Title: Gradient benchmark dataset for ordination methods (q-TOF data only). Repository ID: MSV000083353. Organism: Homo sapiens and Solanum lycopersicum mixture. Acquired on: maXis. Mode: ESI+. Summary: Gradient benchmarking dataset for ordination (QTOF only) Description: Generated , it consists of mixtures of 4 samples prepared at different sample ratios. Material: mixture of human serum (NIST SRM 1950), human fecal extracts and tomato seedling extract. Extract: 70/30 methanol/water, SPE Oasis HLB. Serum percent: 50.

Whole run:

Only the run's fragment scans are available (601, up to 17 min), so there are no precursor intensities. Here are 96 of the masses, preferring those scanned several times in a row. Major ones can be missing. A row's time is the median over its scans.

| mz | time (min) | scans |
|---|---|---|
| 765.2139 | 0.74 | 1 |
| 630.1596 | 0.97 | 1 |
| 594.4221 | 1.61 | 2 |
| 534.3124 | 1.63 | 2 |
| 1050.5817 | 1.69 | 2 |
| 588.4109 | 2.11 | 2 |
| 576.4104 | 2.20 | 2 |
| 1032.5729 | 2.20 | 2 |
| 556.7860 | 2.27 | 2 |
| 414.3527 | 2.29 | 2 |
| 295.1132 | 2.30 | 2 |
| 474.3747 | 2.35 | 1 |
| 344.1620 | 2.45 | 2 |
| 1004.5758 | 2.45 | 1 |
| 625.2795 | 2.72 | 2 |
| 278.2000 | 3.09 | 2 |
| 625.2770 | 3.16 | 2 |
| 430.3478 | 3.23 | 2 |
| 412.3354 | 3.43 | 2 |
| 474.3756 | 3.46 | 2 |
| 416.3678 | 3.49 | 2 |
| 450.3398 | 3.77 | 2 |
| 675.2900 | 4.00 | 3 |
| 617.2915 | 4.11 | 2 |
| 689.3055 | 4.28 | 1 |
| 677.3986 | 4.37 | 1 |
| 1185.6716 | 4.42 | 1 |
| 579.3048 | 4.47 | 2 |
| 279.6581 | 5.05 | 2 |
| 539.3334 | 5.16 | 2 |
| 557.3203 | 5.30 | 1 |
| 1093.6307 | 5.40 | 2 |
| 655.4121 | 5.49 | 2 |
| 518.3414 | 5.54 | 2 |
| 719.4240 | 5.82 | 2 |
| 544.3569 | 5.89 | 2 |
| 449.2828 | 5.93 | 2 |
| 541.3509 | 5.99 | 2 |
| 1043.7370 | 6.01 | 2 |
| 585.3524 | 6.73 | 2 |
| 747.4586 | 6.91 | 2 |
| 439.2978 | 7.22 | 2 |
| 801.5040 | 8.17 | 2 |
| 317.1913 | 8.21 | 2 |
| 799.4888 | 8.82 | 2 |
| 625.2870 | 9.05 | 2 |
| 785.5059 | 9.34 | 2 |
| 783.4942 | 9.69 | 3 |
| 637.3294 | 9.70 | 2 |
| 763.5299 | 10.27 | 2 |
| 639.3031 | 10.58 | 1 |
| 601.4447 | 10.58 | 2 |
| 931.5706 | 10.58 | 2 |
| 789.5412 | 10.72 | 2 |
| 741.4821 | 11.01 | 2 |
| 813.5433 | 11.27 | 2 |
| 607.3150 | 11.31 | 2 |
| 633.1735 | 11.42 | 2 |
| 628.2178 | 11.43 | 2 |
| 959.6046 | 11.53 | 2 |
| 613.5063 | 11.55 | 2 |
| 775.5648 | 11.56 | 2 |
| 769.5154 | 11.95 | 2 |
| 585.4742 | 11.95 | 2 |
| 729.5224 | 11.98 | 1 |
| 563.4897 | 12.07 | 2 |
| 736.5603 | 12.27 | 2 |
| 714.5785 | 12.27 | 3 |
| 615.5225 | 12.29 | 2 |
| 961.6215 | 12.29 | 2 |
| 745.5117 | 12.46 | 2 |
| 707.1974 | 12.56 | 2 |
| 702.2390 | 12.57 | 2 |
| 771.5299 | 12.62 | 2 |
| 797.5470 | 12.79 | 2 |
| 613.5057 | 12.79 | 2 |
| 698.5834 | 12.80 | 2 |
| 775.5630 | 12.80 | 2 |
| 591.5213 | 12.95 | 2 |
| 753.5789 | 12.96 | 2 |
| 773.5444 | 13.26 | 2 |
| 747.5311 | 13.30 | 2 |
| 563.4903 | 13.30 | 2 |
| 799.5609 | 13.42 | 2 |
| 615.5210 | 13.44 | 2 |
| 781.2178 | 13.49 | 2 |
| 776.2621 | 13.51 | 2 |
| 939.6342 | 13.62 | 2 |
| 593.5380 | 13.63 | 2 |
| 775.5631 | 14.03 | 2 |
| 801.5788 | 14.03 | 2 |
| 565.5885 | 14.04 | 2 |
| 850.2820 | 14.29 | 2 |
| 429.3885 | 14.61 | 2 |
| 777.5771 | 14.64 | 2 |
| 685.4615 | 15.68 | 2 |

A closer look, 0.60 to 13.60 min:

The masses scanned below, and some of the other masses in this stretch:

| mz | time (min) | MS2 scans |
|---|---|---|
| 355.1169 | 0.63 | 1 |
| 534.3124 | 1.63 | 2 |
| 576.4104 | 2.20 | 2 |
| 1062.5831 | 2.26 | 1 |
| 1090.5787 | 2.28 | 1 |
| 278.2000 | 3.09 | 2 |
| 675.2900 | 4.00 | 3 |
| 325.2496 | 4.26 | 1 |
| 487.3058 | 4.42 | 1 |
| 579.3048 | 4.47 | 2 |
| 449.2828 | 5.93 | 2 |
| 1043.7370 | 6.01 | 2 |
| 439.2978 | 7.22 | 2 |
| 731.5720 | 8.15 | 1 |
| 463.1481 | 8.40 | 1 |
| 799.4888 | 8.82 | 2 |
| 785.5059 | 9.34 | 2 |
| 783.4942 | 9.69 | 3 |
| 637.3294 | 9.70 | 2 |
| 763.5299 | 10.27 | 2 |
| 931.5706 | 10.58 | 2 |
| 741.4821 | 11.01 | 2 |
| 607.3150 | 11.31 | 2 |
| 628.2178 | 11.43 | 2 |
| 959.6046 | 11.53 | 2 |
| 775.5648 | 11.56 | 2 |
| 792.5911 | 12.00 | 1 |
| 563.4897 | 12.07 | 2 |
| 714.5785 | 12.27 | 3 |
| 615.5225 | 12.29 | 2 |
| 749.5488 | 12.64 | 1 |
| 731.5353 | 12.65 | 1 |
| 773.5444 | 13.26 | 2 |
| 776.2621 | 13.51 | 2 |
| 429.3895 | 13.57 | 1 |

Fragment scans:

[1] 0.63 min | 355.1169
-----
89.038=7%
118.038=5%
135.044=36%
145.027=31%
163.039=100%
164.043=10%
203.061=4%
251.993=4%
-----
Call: Likely formula C20H18O6 ([M+H]+, ion C20H19O6+). This scan alone may not settle the call.
Candidates for C20H18O6 [M+H]+, with the chance of each:
  COc1cc(C=CC(=O)CC(=O)C=Cc2ccc(O)c(O)c2)ccc1O: 28%
  other: 72%

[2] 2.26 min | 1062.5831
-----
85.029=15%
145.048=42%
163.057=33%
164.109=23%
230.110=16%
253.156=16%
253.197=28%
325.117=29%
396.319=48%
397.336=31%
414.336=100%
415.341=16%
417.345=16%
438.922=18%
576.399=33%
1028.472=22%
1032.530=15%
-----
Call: Peaks explained: 414.336 C27H44NO2+, 145.048 C6H9O4+. Tentative composition C52H88NO21+.

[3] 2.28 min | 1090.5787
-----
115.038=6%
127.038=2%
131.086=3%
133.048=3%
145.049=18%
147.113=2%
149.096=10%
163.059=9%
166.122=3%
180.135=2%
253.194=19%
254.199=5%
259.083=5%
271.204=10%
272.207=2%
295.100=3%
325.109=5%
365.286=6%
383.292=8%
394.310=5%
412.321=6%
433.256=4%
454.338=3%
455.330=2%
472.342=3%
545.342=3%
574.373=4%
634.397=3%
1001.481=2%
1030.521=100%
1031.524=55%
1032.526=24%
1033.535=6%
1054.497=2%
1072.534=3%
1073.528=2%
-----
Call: Tentative composition C55H89NNaO19+.

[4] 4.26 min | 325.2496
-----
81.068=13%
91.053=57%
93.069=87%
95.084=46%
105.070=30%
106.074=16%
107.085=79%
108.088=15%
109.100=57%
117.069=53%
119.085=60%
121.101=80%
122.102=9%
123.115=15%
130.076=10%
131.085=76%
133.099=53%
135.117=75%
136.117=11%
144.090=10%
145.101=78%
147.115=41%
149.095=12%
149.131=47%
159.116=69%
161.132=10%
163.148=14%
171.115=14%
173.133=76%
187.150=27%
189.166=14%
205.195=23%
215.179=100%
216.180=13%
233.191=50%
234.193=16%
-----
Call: Ion formula C21H34NaO+; adduct and structure open. Another ion of the same compound would help confirm this.

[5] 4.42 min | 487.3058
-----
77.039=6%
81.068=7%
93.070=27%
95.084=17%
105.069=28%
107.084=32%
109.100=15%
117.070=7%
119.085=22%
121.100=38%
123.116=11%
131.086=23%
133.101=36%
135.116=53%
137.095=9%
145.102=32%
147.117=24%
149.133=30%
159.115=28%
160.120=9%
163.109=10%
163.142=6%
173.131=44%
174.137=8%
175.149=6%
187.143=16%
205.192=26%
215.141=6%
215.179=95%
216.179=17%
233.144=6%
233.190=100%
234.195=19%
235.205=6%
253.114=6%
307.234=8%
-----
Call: Tentative composition C29H43O6+. Another ion of the same compound would help confirm this.

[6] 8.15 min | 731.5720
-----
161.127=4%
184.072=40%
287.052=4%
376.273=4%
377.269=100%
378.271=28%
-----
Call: Tentatively the lipid PC O-32:3 (C40H76NO7P, [M+NH4]+).

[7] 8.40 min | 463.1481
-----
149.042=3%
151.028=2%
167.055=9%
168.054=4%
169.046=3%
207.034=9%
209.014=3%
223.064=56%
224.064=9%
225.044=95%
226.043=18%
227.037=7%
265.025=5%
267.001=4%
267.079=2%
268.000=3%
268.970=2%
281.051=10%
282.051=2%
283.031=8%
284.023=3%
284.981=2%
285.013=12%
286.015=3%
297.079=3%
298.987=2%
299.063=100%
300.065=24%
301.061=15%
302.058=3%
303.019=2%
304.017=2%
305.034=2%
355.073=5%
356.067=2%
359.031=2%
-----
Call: Likely siloxane background ion.

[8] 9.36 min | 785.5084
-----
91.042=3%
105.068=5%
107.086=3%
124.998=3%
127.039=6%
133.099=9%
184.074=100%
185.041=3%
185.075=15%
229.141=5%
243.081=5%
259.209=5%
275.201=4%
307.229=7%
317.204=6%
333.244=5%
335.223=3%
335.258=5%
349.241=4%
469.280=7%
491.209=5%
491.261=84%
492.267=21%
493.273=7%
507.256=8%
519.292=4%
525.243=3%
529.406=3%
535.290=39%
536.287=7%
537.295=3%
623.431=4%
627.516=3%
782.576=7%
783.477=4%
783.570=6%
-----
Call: Tentatively the lipid PS 35:5 (C41H70NO10P, [M+NH4]+).

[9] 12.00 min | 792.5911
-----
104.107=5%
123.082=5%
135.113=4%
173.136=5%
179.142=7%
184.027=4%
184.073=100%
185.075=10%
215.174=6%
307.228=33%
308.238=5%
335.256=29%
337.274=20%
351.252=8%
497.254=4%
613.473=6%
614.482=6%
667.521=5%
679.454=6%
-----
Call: Probably PC O-38:6, C46H82NO7P, as [M+H]+.

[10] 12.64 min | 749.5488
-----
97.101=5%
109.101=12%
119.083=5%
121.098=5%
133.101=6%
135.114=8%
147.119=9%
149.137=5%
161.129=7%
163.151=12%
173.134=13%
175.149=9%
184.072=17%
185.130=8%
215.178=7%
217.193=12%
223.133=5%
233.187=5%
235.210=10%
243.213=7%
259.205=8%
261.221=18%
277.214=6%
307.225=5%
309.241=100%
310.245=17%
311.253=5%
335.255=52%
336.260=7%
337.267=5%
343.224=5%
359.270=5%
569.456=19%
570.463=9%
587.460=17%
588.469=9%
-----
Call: Tentative composition C44H78O7P+. Another ion of the same compound would help confirm this.

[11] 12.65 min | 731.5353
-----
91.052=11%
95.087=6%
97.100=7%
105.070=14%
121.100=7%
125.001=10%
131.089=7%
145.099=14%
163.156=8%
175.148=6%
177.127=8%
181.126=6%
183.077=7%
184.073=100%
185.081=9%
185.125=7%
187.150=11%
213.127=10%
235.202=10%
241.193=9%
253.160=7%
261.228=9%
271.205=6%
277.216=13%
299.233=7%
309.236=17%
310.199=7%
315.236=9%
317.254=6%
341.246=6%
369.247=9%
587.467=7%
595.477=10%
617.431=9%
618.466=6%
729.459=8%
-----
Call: Tentative composition C39H76N2O8P+.

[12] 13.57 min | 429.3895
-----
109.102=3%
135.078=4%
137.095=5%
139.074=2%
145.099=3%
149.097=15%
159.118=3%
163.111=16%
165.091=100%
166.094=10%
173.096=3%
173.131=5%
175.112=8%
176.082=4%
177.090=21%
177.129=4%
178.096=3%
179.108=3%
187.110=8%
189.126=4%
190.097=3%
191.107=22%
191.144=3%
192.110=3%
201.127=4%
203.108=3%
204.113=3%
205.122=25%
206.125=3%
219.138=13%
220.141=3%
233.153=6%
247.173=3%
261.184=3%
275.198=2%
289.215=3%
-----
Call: Tentative composition C26H53O4+. The call may need more than this one scan.

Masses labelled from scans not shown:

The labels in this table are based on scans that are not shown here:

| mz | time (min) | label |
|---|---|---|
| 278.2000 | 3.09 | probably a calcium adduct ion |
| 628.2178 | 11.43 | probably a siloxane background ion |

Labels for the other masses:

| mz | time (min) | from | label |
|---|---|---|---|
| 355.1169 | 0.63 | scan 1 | probably C20H18O6 [M+H]+ |
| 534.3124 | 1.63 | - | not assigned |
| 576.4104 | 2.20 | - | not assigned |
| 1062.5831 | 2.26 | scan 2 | tentatively C52H88NO21+ |
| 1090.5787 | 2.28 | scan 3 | tentatively C55H89NNaO19+ |
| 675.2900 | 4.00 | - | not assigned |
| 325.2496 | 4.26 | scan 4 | probably C21H34NaO+ |
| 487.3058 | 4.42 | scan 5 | tentatively C29H43O6+ |
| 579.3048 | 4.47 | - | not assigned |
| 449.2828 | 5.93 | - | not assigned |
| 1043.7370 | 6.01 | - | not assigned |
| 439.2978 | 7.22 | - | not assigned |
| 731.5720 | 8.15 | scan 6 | tentatively PC O-32:3, C40H76NO7P [M+NH4]+ |
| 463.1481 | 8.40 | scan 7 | probably a siloxane background ion |
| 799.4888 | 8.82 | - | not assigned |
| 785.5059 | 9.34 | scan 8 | tentatively PS 35:5, C41H70NO10P [M+NH4]+ |
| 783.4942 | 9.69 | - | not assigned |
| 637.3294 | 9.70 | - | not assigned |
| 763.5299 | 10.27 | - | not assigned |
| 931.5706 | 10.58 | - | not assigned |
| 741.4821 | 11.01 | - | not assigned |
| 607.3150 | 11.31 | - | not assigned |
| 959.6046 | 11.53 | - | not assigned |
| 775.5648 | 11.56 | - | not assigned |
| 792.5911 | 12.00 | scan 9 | likely PC O-38:6, C46H82NO7P [M+H]+ |
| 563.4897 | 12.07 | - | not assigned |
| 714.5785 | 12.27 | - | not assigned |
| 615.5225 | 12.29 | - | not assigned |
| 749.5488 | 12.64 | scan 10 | tentatively C44H78O7P+ |
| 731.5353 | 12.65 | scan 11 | tentatively C39H76N2O8P+ |
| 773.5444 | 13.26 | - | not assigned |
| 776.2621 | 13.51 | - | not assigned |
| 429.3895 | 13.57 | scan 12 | tentatively C26H53O4+ |